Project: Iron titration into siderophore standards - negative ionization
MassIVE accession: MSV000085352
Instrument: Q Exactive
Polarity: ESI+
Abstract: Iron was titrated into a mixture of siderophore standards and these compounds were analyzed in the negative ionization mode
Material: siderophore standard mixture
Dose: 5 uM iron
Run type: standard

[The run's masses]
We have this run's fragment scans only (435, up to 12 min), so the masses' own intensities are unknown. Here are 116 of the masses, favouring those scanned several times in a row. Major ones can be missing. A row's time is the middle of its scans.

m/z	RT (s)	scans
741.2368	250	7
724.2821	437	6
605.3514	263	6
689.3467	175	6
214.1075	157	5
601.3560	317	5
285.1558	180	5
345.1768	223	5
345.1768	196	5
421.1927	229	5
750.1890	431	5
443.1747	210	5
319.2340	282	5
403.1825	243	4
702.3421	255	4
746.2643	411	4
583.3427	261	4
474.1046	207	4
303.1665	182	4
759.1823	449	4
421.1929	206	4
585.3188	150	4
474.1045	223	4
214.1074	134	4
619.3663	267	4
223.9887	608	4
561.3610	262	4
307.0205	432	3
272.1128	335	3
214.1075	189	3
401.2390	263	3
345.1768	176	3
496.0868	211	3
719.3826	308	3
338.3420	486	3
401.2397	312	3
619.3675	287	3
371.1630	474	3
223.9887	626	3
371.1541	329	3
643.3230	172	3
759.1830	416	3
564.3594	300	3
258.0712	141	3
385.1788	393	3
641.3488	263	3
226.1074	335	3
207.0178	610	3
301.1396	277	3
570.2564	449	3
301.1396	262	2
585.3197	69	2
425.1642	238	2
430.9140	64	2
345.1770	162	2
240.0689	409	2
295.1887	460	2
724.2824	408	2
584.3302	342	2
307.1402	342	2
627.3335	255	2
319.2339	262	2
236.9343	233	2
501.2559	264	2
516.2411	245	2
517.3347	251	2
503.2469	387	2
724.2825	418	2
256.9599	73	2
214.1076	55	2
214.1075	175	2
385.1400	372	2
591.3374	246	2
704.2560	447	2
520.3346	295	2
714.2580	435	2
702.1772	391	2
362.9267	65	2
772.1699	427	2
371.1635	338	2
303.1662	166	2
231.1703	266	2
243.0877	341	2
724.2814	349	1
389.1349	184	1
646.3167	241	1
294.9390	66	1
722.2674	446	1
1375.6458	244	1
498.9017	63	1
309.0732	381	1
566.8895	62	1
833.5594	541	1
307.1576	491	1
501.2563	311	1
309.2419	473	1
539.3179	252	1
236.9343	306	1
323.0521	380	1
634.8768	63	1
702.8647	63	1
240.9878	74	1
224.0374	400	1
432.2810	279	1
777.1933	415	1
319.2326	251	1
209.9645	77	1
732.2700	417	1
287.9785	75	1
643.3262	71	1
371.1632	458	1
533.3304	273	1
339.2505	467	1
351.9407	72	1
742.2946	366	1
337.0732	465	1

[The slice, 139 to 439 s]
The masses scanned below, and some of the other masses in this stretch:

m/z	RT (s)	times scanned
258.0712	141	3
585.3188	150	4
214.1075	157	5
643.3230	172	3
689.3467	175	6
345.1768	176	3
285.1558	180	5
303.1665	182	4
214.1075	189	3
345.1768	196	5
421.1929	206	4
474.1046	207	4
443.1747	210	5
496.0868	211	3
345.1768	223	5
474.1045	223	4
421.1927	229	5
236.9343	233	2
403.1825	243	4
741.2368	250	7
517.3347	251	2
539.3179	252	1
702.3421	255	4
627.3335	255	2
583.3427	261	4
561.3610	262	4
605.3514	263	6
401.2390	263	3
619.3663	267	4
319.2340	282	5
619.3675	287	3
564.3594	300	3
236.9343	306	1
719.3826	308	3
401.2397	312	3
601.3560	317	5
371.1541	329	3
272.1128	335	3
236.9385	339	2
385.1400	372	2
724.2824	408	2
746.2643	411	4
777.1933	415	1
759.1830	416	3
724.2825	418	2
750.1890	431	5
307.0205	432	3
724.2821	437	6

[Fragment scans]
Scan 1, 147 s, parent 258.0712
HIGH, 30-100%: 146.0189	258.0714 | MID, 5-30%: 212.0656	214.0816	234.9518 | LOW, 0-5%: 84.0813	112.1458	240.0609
Mass differences fit CO2 to 214.0816, CH2O2 to 212.0656. Candidate ion formulas, none certain: C12H17ClNOS+ 0.21; C11H17NO2PS+ 0.09. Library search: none.

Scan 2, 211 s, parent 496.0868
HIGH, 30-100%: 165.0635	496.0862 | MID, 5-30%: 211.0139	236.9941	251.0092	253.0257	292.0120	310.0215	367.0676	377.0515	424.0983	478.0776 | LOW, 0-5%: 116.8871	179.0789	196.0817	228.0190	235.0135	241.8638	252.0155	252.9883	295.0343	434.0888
Mass differences fit H2O to 478.0776. Formula: undetermined. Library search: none.

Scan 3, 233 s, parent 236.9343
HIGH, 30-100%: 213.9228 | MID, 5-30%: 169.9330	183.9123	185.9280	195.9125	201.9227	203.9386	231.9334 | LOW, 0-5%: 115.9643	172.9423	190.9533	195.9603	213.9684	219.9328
Likely inorganic or metal-containing ion. Estimated probability 0.80.

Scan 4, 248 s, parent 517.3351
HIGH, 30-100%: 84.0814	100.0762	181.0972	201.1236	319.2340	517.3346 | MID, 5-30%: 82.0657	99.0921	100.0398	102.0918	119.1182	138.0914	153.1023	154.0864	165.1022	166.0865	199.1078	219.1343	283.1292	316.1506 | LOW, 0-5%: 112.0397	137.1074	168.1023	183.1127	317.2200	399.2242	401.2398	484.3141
Tentatively abloxime / IC202C, NCCCCCN(O)C(=O)CCC(=O)NCCCCCN(O)C(=O)CCC(=O)NCCCCC=NO or a related isomer (C23H44N6O7, [M+H]+). Estimated probability 0.65.
Structure candidates for C23H44N6O7 [M+H]+, most likely first: abloxime / IC202C, NCCCCCN(O)C(=O)CCC(=O)NCCCCCN(O)C(=O)CCC(=O)NCCCCC=NO: 0.21; other: 0.79
Assigned peaks: 82.0657 C5H8N+; 84.0814 C5H10N+; 99.0921 C5H11N2+; 100.0398 C4H6NO2+; 100.0762 C5H10NO+; 102.0918 C5H12NO+; 112.0397 C5H6NO2+; 119.1182 C5H15N2O+; 137.1074 C8H13N2+; 138.0914 C8H12NO+; 153.1023 C8H13N2O+; 154.0864 C8H12NO2+; 165.1022 C9H13N2O+; 166.0865 C9H12NO2+; 168.1023 C9H14NO2+; 181.0972 C9H13N2O2+; 183.1127 C9H15N2O2+; 199.1078 C9H15N2O3+; 201.1236 C9H17N2O3+; 219.1343 C9H19N2O4+; 316.1506 C13H22N3O6+; 319.2340 C14H31N4O4+ (loss of C9H14N2O3); 399.2242 C18H31N4O6+ (loss of C5H14N2O); 401.2398 C18H33N4O6+ (loss of C5H12N2O); 517.3346 C23H45N6O7+ precursor

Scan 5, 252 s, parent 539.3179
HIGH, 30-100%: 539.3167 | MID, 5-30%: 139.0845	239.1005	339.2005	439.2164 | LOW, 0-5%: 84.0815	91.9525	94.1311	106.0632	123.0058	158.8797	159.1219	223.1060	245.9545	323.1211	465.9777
Comes out with scan 4, and the two masses fit one molecule, C23H44N6O7, as [M+H]+ there and [M+Na]+ here. Likely abloxime / IC202C, NCCCCCN(O)C(=O)CCC(=O)NCCCCCN(O)C(=O)CCC(=O)NCCCCC=NO (C23H44N6O7, [M+Na]+). Estimated probability 0.72.
Structure candidates for C23H44N6O7 [M+Na]+, most likely first: abloxime / IC202C, NCCCCCN(O)C(=O)CCC(=O)NCCCCCN(O)C(=O)CCC(=O)NCCCCC=NO: 0.72; other: 0.28
Assigned peaks: 84.0815 C5H10N+; 106.0632 C5H9NNa+; 123.0058 C4H4NaO3+; 139.0845 C5H12N2NaO+; 223.1060 C9H16N2NaO3+; 239.1005 C9H16N2NaO4+; 323.1211 C13H20N2NaO6+; 439.2164 C18H32N4NaO7+ (loss of C5H12N2); 539.3167 C23H44N6NaO7+ precursor

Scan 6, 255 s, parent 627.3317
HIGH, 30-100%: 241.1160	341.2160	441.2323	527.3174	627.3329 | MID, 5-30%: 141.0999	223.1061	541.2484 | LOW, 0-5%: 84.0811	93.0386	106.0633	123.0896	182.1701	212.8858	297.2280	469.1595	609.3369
Tentatively NCCCCN(O)C(=O)CCC(=O)NCCCCCN(O)C(=O)CCC(=O)NCCCCCN(O)C(=O)CCC(=O)O (C26H48N6O10, [M+Na]+). Estimated probability 0.55.
Structure candidates for C26H48N6O10 [M+Na]+, most likely first: NCCCCN(O)C(=O)CCC(=O)NCCCCCN(O)C(=O)CCC(=O)NCCCCCN(O)C(=O)CCC(=O)O: 0.55; other: 0.45
Assigned peaks: 106.0633 C5H9NNa+; 123.0896 C5H12N2Na+; 141.0999 C5H14N2NaO+; 223.1061 C9H16N2NaO3+; 241.1160 C9H18N2NaO4+; 541.2484 C22H38N4NaO10+ (loss of C4H10N2); 627.3329 C26H48N6NaO10+ precursor

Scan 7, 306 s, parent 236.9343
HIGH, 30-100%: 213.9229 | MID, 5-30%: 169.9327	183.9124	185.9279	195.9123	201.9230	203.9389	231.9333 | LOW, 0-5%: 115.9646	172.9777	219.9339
Likely inorganic or metal-containing ion. Estimated probability 0.80.

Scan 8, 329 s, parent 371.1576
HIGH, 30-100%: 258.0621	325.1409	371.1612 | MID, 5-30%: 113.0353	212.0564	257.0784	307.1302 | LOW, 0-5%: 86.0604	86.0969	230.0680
Formula: undetermined. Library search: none.

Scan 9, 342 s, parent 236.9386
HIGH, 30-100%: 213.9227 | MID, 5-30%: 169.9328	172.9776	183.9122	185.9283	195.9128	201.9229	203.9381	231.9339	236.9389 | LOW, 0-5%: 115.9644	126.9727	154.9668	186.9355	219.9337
Likely inorganic or metal-containing ion. Estimated probability 0.80.

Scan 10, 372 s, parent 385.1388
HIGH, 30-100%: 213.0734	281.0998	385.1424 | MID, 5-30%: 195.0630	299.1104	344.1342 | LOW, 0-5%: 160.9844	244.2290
Candidate ion formulas, none certain: C16H27NaO7P+ 0.46. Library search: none.

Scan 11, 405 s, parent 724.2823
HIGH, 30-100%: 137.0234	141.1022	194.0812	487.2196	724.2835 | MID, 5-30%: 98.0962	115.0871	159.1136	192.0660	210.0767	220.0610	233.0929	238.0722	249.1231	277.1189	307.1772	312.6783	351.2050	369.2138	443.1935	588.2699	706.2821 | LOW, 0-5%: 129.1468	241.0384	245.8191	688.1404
Tentative composition C35H42N5O12+. Estimated probability 0.59.
Assigned peaks: 98.0962 C6H12N+; 115.0871 C5H11N2O+; 137.0234 C7H5O3+; 141.1022 C7H13N2O+; 159.1136 C7H15N2O2+; 192.0660 C10H10NO3+; 194.0812 C10H12NO3+; 233.0929 C12H13N2O3+; 249.1231 C13H17N2O3+; 277.1189 C14H17N2O4+; 307.1772 C15H23N4O3+; 588.2699 C33H38N3O7+ (loss of C2H4N2O5); 724.2835 C35H42N5O12+ precursor

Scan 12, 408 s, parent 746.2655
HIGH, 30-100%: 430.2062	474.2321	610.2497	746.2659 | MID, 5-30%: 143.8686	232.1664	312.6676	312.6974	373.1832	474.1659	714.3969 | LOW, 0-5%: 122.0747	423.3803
Candidate ion formulas, none certain: C36H44NO16+ 0.64. Assuming C36H44NO16+: fragment formulas: 610.2497 C29H40NO13+, 474.2321 C22H36NO10+, 430.2062 C20H32NO9+. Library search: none.

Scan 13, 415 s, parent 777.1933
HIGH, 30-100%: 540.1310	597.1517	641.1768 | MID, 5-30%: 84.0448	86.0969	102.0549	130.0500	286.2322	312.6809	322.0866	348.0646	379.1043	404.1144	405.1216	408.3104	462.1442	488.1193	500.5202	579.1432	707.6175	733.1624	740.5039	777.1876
By mass alone: 130.0500 C5H8NO3+, 102.0549 C4H8NO2+, 86.0969 C5H12N+, 84.0448 C4H6NO+. Formula: undetermined. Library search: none.

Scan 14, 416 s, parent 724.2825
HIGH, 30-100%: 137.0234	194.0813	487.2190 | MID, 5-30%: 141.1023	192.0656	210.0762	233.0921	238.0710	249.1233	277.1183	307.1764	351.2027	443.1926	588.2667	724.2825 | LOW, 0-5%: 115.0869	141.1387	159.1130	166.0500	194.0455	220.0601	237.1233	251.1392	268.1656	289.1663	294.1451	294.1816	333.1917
Tentative composition C35H42N5O12+. Estimated probability 0.59.
Assigned peaks: 137.0234 C7H5O3+; 141.1023 C7H13N2O+; 192.0656 C10H10NO3+; 194.0813 C10H12NO3+; 210.0762 C10H12NO4+; 233.0921 C12H13N2O3+; 238.0710 C11H12NO5+; 249.1233 C13H17N2O3+; 251.1392 C13H19N2O3+; 277.1183 C14H17N2O4+; 588.2667 C28H38N5O9+ (loss of C7H4O3); 724.2825 C35H42N5O12+ precursor

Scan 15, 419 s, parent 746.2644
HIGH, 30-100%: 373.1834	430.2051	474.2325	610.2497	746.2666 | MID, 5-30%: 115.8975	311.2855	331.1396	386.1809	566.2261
Candidate ion formulas, none certain: C36H44NO16+ 0.50. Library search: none.

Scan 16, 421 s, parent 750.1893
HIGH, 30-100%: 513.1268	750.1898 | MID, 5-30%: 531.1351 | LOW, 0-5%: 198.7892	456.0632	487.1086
Candidate ion formulas, none certain: C33H36NO19+ 0.13. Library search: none.

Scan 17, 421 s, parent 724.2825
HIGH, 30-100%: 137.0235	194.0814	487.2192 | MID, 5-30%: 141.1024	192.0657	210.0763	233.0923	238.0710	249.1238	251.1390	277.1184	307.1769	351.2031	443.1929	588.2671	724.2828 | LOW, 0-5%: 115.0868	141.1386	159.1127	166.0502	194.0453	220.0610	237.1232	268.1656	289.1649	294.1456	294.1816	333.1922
Tentative composition C35H42N5O12+. Estimated probability 0.59.
Assigned peaks: 137.0235 C7H5O3+; 141.1024 C7H13N2O+; 192.0657 C10H10NO3+; 194.0814 C10H12NO3+; 210.0763 C10H12NO4+; 233.0923 C12H13N2O3+; 238.0710 C11H12NO5+; 249.1238 C13H17N2O3+; 251.1390 C13H19N2O3+; 277.1184 C14H17N2O4+; 307.1769 C15H23N4O3+; 588.2671 C28H38N5O9+ (loss of C7H4O3); 724.2828 C35H42N5O12+ precursor

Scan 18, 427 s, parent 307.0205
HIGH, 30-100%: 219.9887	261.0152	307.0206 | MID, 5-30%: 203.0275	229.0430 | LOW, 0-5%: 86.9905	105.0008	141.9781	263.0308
Tentatively O=C(O)C1CSC(c2csc(-c3ccccc3O)n2)=N1 (C13H10N2O3S2, [M+H]+). Estimated probability 0.55. Class: Carboxylic acids and derivatives.
Structure candidates for C13H10N2O3S2 [M+H]+, most likely first: O=C(O)C1CSC(c2csc(-c3ccccc3O)n2)=N1: 0.55; C=COc1ccc2nc(C3=NC(C(=O)O)CS3)sc2c1: 0.06; O=C(O)C1CSC(C=Cc2nc3ccc(O)cc3s2)=N1: 0.03; other: 0.36
Assigned peaks: 86.9905 C3H3OS+; 141.9781 C5H4NS2+ (loss of C8H7NO3); 203.0275 C10H7N2OS+ (loss of C3H4O2S); 219.9887 C10H6NOS2+ (loss of C3H5NO2); 229.0430 C12H9N2OS+ (loss of CH2O2S); 261.0152 C12H9N2OS2+ (loss of CH2O2); 263.0308 C12H11N2OS2+ (loss of CO2); 307.0206 C13H11N2O3S2+ precursor

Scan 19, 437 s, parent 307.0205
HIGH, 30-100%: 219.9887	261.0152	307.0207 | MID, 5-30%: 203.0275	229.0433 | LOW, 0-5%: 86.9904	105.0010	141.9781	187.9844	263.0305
Tentatively O=C(O)C1CSC(c2csc(-c3ccccc3O)n2)=N1 (C13H10N2O3S2, [M+H]+). Estimated probability 0.55. Class: Carboxylic acids and derivatives.
Structure candidates for C13H10N2O3S2 [M+H]+, most likely first: O=C(O)C1CSC(c2csc(-c3ccccc3O)n2)=N1: 0.55; C=COc1ccc2nc(C3=NC(C(=O)O)CS3)sc2c1: 0.06; O=C(O)C1CSC(C=Cc2nc3ccc(O)cc3s2)=N1: 0.03; other: 0.36
Assigned peaks: 86.9904 C3H3OS+; 141.9781 C5H4NS2+ (loss of C8H7NO3); 203.0275 C10H7N2OS+ (loss of C3H4O2S); 219.9887 C10H6NOS2+ (loss of C3H5NO2); 229.0433 C12H9N2OS+ (loss of CH2O2S); 261.0152 C12H9N2OS2+ (loss of CH2O2); 263.0305 C12H11N2OS2+ (loss of CO2); 307.0207 C13H11N2O3S2+ precursor

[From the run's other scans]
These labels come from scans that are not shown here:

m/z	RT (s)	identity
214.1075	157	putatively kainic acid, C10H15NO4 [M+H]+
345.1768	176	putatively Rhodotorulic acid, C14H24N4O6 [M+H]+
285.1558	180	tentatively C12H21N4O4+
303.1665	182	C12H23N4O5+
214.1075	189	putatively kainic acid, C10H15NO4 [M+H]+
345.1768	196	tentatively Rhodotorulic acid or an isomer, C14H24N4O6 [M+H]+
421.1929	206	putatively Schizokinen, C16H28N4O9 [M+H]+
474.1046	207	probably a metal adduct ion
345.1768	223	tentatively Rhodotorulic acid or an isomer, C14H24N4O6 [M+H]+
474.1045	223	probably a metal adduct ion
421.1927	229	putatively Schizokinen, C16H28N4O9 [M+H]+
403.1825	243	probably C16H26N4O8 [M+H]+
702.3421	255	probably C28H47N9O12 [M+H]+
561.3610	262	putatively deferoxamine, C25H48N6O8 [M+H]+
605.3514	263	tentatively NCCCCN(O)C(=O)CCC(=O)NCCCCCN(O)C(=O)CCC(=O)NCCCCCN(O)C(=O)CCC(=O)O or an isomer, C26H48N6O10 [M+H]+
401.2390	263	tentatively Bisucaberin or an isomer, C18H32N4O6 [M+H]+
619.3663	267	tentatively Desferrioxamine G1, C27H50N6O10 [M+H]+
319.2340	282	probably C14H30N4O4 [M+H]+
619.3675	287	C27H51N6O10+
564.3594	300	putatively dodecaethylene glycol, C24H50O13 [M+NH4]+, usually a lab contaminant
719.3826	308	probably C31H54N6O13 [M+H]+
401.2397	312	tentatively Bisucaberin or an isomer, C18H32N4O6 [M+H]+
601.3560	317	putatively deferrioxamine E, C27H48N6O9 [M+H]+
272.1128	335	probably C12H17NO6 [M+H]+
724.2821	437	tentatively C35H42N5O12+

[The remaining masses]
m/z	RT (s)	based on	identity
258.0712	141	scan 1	unassigned
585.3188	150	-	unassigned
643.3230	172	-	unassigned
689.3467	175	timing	probably [2M+H]+ of the molecule that gives 345.1768 (putatively Rhodotorulic acid)
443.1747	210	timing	probably [M+Na]+ of the molecule that gives 421.1929 (putatively Schizokinen)
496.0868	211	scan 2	unassigned
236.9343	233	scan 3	probably an inorganic or metal-containing ion
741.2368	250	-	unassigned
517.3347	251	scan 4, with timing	probably [M+H]+ of the molecule that gives 539.3179 (likely abloxime / IC202C)
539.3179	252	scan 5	likely abloxime / IC202C, C23H44N6O7 [M+Na]+
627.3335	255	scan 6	tentatively NCCCCN(O)C(=O)CCC(=O)NCCCCCN(O)C(=O)CCC(=O)NCCCCCN(O)C(=O)CCC(=O)O, C26H48N6O10 [M+Na]+
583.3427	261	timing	probably [M+Na]+ of the molecule that gives 561.3610 (putatively deferoxamine)
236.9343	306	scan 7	probably an inorganic or metal-containing ion
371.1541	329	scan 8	unassigned
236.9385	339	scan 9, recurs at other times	probably an inorganic or metal-containing ion (perhaps background, or a peak's tail)
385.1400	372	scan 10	unassigned
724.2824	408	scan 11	tentatively C35H42N5O12+
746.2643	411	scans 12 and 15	unassigned
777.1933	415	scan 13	unassigned
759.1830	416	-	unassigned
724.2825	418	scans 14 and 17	tentatively C35H42N5O12+
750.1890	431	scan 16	unassigned
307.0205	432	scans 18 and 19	tentatively O=C(O)C1CSC(c2csc(-c3ccccc3O)n2)=N1, C13H10N2O3S2 [M+H]+

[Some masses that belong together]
- At 176 s, 2 masses probably come from one molecule, putatively Rhodotorulic acid (C14H24N4O6): 345.1768 [M+H]+ and 689.3467 [2M+H]+.
- At 206 s, 2 masses probably come from one molecule, putatively Schizokinen (C16H28N4O9): 421.1929 [M+H]+ and 443.1747 [M+Na]+.
- At 252 s, 2 masses probably come from one molecule, likely abloxime / IC202C (C23H44N6O7): 539.3179 [M+Na]+ and 517.3347 [M+H]+.
- At 262 s, 2 masses probably come from one molecule, putatively deferoxamine (C25H48N6O8): 561.3610 [M+H]+ and 583.3427 [M+Na]+.